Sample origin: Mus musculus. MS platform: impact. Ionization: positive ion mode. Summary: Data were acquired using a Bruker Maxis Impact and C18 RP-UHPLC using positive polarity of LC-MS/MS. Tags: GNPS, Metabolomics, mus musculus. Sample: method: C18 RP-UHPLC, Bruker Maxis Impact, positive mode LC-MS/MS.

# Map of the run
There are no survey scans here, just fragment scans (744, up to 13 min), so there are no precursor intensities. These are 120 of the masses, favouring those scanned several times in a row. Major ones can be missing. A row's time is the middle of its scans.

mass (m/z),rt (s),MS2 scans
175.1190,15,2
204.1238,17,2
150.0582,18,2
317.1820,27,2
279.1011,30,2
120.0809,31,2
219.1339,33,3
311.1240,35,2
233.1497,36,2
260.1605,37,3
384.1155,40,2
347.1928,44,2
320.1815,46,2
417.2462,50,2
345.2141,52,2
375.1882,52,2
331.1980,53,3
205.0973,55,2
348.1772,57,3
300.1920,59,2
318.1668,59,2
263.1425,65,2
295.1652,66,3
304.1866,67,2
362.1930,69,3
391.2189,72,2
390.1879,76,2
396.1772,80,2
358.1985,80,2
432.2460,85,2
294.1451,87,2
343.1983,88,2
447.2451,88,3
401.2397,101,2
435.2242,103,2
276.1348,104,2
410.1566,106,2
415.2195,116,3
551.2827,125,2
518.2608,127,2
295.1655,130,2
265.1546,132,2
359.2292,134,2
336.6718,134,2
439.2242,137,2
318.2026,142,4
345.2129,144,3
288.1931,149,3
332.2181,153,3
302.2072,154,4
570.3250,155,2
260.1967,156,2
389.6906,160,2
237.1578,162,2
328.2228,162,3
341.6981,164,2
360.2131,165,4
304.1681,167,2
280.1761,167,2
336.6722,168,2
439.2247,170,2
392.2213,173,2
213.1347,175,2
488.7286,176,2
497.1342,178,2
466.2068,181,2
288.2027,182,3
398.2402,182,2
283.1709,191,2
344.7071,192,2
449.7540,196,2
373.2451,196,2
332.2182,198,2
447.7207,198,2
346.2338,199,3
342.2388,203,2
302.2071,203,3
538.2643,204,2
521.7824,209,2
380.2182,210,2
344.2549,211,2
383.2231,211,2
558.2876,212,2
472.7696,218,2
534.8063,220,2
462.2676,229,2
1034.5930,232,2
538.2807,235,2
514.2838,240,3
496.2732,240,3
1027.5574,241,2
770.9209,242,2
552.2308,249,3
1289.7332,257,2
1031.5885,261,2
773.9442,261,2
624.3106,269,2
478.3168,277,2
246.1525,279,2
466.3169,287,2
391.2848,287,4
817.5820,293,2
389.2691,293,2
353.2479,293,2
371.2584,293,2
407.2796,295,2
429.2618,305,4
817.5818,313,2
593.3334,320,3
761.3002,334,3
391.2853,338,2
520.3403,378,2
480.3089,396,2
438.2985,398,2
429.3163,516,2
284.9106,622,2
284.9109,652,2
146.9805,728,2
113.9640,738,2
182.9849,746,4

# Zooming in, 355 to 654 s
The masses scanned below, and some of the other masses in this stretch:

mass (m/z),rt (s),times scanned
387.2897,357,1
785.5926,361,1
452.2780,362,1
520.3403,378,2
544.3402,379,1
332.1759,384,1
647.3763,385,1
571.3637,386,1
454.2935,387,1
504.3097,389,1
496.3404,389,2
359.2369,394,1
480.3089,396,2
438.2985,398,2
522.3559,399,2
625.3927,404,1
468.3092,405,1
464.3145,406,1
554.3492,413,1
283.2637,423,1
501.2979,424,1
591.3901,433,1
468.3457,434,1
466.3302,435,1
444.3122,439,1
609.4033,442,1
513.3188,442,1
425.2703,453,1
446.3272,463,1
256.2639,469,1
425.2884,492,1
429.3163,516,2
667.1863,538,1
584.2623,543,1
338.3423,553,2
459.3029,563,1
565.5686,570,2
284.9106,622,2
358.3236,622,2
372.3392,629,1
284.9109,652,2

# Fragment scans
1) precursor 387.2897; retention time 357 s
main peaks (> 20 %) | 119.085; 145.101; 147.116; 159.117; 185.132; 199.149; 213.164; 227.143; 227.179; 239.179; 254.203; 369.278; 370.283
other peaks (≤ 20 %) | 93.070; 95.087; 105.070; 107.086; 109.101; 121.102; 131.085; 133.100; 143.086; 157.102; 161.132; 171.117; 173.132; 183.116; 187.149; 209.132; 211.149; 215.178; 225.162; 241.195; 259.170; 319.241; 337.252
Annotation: Cholic Acid, Methyl Ester, COC(=O)CCC(C)C1CCC2C3C(O)CC4CC(O)CCC4(C)C3CC(O)C12C; C25H42O5, [M+H-2H2O]+. No standard was run. Estimated probability 0.91.
Possible structures for C25H42O5 [M+H-2H2O]+ (probability):
Cholic Acid, Methyl Ester, COC(=O)CCC(C)C1CCC2C3C(O)CC4CC(O)CCC4(C)C3CC(O)C12C: 0.91
other: 0.09
Peaks:
m/z 369.278 C25H37O2+ (loss of H2O)
m/z 337.252 C24H33O+
m/z 319.241 C24H31+
m/z 259.170 C17H23O2+
m/z 254.203 C19H26+•
m/z 241.195 C18H25+
m/z 239.179 C18H23+
m/z 227.179 C17H23+
m/z 227.143 C16H19O+
m/z 213.164 C16H21+
m/z 211.149 C16H19+
m/z 209.132 C16H17+
m/z 199.149 C15H19+
m/z 187.149 C14H19+
m/z 185.132 C14H17+
m/z 173.132 C13H17+
m/z 171.117 C13H15+
m/z 161.132 C12H17+
m/z 159.117 C12H15+
m/z 157.102 C12H13+
m/z 147.116 C11H15+
m/z 145.101 C11H13+
m/z 143.086 C11H11+
m/z 133.100 C10H13+
m/z 131.085 C10H11+
m/z 121.102 C9H13+
m/z 119.085 C9H11+
m/z 109.101 C8H13+
m/z 107.086 C8H11+
m/z 105.070 C8H9+
m/z 93.070 C7H9+

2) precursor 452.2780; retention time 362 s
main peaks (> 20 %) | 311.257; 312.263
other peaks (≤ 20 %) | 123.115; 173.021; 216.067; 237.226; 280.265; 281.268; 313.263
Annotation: Lipid: LPE 16:1 (C21H42NO7P, [M+H]+).
Peaks:
m/z 311.257 C19H35O3+

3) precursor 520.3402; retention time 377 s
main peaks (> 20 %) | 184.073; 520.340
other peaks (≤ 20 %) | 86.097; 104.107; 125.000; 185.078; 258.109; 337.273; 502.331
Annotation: Lipid: LPC 18:2 (C26H50NO7P, [M+H]+).
Peaks:
m/z 520.340 precursor
m/z 502.331 C26H49NO6P+ (loss of H2O)
m/z 337.273 C21H37O3+
m/z 184.073 C5H15NO4P+
m/z 125.000 C2H6O4P+
m/z 104.107 C5H14NO+
m/z 86.097 C5H12N+

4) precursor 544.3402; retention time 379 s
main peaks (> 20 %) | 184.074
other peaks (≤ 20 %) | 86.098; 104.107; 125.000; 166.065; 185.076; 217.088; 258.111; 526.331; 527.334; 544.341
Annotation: lysophosphatidylcholine; LPC 20:4; C28H50NO7P; [M+H]+.
Peaks:
m/z 544.341 precursor
m/z 526.331 C28H49NO6P+ (loss of H2O)
m/z 184.074 C5H15NO4P+
m/z 125.000 C2H6O4P+
m/z 104.107 C5H14NO+

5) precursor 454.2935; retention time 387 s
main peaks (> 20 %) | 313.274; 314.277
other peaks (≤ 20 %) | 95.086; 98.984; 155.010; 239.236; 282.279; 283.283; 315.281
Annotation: [M+H]+ of LPE 16:0, C21H44NO7P (rule-based lipid annotation). The spectrum gives chain length, not branching or attachment site.
Peaks:
m/z 313.274 C19H37O3+
m/z 282.279 C18H36NO+

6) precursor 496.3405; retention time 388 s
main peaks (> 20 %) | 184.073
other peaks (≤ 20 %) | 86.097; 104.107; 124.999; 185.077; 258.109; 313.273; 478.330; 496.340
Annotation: [M+H]+ of LPC 16:0, C24H50NO7P (rule-based lipid annotation). Branching and the place of the chain on the backbone are not determined.
Peaks:
m/z 496.340 precursor
m/z 478.330 C24H49NO6P+ (loss of H2O)
m/z 313.273 C19H37O3+
m/z 184.073 C5H15NO4P+
m/z 124.999 C2H6O4P+
m/z 104.107 C5H14NO+
m/z 86.097 C5H12N+

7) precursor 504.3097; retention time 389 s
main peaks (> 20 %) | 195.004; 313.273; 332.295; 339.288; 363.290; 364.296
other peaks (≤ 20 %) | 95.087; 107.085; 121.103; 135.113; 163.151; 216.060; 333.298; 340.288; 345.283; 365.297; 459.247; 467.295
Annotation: Level 3: LPE 20:3 | C25H46NO7P | [M+H]+.
Peaks:
m/z 363.290 C23H39O3+
m/z 332.295 C22H38NO+
m/z 313.273 C19H37O3+
m/z 195.004 C5H8O6P+
m/z 107.085 C8H11+

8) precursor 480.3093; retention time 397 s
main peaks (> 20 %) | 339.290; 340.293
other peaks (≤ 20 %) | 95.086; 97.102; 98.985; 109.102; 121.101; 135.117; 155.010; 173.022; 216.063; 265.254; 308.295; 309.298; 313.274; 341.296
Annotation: Fragments are those of a lysophosphatidylethanolamine. Mass fits LPE 18:1, C23H46NO7P, as [M+H]+.
Peaks:
m/z 339.290 C21H39O3+
m/z 313.274 C19H37O3+
m/z 308.295 C20H38NO+

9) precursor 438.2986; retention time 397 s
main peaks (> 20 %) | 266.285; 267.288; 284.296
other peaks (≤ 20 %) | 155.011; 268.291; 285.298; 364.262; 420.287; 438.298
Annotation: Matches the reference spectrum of LPE O-16:1: C21H44NO6P, ion [M+H]+.
Peaks:
m/z 438.298 precursor
m/z 420.287 C21H43NO5P+ (loss of H2O)
m/z 364.262 C18H39NO4P+ (loss of C3H6O2)
m/z 266.285 C18H36N+
m/z 155.011 C3H8O5P+

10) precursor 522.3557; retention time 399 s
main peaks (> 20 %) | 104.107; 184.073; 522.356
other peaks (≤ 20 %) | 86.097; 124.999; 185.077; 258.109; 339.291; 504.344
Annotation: Fragments are those of a lysophosphatidylcholine. Mass fits LPC 18:1, C26H52NO7P, as [M+H]+. The chain is known only by its carbons and double bonds.
Peaks:
m/z 522.356 precursor
m/z 504.344 C26H51NO6P+ (loss of H2O)
m/z 184.073 C5H15NO4P+
m/z 124.999 C2H6O4P+
m/z 104.107 C5H14NO+
m/z 86.097 C5H12N+

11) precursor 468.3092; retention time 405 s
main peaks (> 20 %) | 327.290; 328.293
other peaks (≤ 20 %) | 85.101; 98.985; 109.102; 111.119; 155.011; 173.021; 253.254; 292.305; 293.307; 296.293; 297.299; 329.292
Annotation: Fragments are those of a lysophosphatidylethanolamine. Mass fits LPE 17:0, C22H46NO7P, as [M+H]+.
Peaks:
m/z 327.290 C20H39O3+
m/z 155.011 C3H8O5P+
m/z 98.985 H4O4P+

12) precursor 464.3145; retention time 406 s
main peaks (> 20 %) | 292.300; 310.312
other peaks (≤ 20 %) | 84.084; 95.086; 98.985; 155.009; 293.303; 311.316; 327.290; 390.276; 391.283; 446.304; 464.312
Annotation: Ion C23H47NO6P+, likely [M+H]+ of C23H46NO6P; structure open. Estimated probability 0.99. Likely class: Glycerophospholipids.
Possible structures for C23H46NO6P [M+H]+ (probability):
CCCCCC=CCC=CCCCCCCCCNCCOP(=O)(O)OCC(O)CO (in silico): 0.14
other: 0.86
Peaks:
m/z 464.312 precursor
m/z 390.276 C20H41NO4P+ (loss of C3H6O2)
m/z 292.300 C20H38N+

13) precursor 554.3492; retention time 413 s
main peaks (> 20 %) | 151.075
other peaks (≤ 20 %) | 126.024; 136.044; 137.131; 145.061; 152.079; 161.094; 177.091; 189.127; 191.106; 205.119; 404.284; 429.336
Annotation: Ion formula C30H52NO6S+; adduct and structure open. Estimated probability 0.99. Likely class: Prenol lipids.
Peaks:
m/z 429.336 C28H45O3+
m/z 404.284 C21H42NO4S+
m/z 191.106 C12H15O2+
m/z 189.127 C13H17O+
m/z 177.091 C11H13O2+
m/z 151.075 C9H11O2+

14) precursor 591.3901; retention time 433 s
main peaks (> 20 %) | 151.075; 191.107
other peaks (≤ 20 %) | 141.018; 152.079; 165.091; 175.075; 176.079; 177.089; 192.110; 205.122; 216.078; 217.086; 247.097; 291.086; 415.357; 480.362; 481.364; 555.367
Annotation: Ion formula C34H55O8+; adduct and structure open. Estimated probability 0.95. Likely class: Prenol lipids.
Peaks:
m/z 291.086 C15H15O6+
m/z 247.097 C14H15O4+
m/z 217.086 C13H13O3+
m/z 205.122 C13H17O2+
m/z 191.107 C12H15O2+
m/z 175.075 C11H11O2+
m/z 151.075 C9H11O2+
m/z 141.018 C6H5O4+

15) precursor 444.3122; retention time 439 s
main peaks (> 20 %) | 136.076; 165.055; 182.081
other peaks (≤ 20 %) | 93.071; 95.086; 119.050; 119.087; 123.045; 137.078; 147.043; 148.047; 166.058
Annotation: Lipid FA 18:2 amide of tyrosine (C27H41NO4, [M+H]+), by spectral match. (N-acyl amide).
Peaks:
m/z 182.081 C9H12NO3+
m/z 165.055 C9H9O3+
m/z 147.043 C9H7O2+
m/z 136.076 C8H10NO+
m/z 123.045 C7H7O2+
m/z 119.050 C8H7O+
m/z 95.086 C7H11+
m/z 93.071 C7H9+

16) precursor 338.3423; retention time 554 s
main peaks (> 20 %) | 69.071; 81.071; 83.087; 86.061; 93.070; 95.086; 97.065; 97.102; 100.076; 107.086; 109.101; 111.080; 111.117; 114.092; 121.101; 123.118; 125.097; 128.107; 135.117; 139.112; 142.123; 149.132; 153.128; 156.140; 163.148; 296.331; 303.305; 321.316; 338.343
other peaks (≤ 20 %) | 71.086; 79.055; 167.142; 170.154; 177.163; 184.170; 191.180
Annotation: Ion C22H44NO+, likely [M+H]+ of C22H43NO; structure open. Estimated probability 0.97. Likely class: Fatty Acyls.
Peaks:
m/z 338.343 precursor
m/z 321.316 C22H41O+ (loss of NH3)
m/z 303.305 C22H39+ (loss of H2O + NH3)
m/z 296.331 C20H42N+ (loss of C2H2O)
m/z 184.170 C11H22NO+
m/z 177.163 C13H21+
m/z 170.154 C10H20NO+
m/z 163.148 C12H19+
m/z 153.128 C10H17O+
m/z 149.132 C11H17+
m/z 142.123 C8H16NO+
m/z 139.112 C9H15O+
m/z 135.117 C10H15+
m/z 128.107 C7H14NO+
m/z 125.097 C8H13O+
m/z 123.118 C9H15+
m/z 121.101 C9H13+
m/z 114.092 C6H12NO+
m/z 111.117 C8H15+
m/z 111.080 C7H11O+
m/z 109.101 C8H13+
m/z 107.086 C8H11+
m/z 100.076 C5H10NO+
m/z 97.102 C7H13+
m/z 97.065 C6H9O+
m/z 95.086 C7H11+
m/z 93.070 C7H9+
m/z 86.061 C4H8NO+
m/z 83.087 C6H11+
m/z 71.086 C5H11+
m/z 69.071 C5H9+

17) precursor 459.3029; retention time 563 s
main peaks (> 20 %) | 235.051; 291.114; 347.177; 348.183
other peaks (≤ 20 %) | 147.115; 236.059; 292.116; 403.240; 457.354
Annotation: Ion C28H44O3P+, likely [M+H]+ of C28H43O3P; structure open. Estimated probability 0.91. Likely class: Benzene and substituted derivatives.
Possible structures for C28H43O3P [M+H]+ (probability):
bis(2,4-ditert-butylphenyl) hydrogen phosphite, CC(C)(C)c1ccc(OP(O)Oc2ccc(C(C)(C)C)cc2C(C)(C)C)c(C(C)(C)C)c1: 0.49
bis(3,5-ditert-butylphenyl) hydrogen phosphite, CC(C)(C)c1cc(OP(O)Oc2cc(C(C)(C)C)cc(C(C)(C)C)c2)cc(C(C)(C)C)c1: 0.03
bis(3,4-ditert-butylphenyl) hydrogen phosphite, CC(C)(C)c1ccc(OP(O)Oc2ccc(C(C)(C)C)c(C(C)(C)C)c2)cc1C(C)(C)C: 0.03
other: 0.45
Peaks:
m/z 403.240 C24H36O3P+ (loss of C4H8)
m/z 347.177 C20H28O3P+
m/z 291.114 C16H20O3P+
m/z 235.051 C12H12O3P+

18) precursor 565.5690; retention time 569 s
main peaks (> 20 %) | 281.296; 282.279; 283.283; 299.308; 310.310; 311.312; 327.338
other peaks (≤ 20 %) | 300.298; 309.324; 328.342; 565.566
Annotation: [M+H]+ of C36H72N2O2; probably N-[2-(hexadecanoylamino)ethyl]octadecanamide, CCCCCCCCCCCCCCCCCC(=O)NCCNC(=O)CCCCCCCCCCCCCCC or a near isomer. Estimated probability 0.73. Likely class: Fatty Acyls.
Peaks:
m/z 565.566 precursor
m/z 327.338 C20H43N2O+
m/z 310.310 C20H40NO+
m/z 282.279 C18H36NO+
m/z 281.296 C18H37N2+

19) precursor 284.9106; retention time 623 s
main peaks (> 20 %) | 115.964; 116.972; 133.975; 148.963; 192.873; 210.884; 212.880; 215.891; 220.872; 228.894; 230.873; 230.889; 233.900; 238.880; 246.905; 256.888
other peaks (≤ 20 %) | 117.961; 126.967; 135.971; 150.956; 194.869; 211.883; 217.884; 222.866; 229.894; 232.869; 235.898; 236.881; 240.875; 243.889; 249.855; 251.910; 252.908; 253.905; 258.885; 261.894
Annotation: Reads as inorganic or metal-containing ion. Estimated probability 0.80.

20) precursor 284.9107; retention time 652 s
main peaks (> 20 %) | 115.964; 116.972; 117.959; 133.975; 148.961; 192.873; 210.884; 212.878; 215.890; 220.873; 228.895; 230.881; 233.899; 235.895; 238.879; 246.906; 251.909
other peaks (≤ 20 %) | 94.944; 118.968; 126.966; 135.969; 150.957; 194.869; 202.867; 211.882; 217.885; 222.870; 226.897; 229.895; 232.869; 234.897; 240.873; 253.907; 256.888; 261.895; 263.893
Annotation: Reads as inorganic or metal-containing ion. Estimated probability 0.80.

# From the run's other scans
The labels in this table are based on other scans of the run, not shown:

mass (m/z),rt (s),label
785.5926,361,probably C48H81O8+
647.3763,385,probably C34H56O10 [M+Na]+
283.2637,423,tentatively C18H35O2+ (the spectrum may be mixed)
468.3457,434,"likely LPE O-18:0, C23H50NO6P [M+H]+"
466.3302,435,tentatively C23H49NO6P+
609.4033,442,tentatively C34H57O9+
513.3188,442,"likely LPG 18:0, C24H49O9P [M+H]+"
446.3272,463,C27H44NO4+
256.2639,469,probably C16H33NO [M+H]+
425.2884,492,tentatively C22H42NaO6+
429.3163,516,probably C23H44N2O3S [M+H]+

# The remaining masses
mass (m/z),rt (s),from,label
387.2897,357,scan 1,"Cholic Acid, Methyl Ester, C25H42O5 [M+H-2H2O]+"
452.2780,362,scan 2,"LPE 16:1, C21H42NO7P [M+H]+"
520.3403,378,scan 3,"LPC 18:2, C26H50NO7P [M+H]+"
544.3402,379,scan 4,"LPC 20:4, C28H50NO7P [M+H]+"
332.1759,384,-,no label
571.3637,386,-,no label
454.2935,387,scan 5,"LPE 16:0, C21H44NO7P [M+H]+"
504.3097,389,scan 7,"LPE 20:3, C25H46NO7P [M+H]+"
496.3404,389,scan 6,"LPC 16:0, C24H50NO7P [M+H]+"
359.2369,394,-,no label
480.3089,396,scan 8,"LPE 18:1, C23H46NO7P [M+H]+"
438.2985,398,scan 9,"putatively LPE O-16:1, C21H44NO6P [M+H]+"
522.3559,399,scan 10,"LPC 18:1, C26H52NO7P [M+H]+"
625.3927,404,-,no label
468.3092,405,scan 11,"LPE 17:0, C22H46NO7P [M+H]+"
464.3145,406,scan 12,probably C23H46NO6P [M+H]+
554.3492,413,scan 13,C30H52NO6S+
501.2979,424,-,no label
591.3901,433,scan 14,C34H55O8+
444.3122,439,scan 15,"putatively FA 18:2 amide of tyrosine, C27H41NO4 [M+H]+"
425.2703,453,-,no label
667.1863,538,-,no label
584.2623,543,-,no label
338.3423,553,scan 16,probably C22H43NO [M+H]+
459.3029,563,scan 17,probably C28H43O3P [M+H]+
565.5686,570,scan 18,"likely N-[2-(hexadecanoylamino)ethyl]octadecanamide or an isomer, C36H72N2O2 [M+H]+, usually a lab contaminant"
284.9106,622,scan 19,probably an inorganic or metal-containing ion
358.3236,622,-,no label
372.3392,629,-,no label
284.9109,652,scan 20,probably an inorganic or metal-containing ion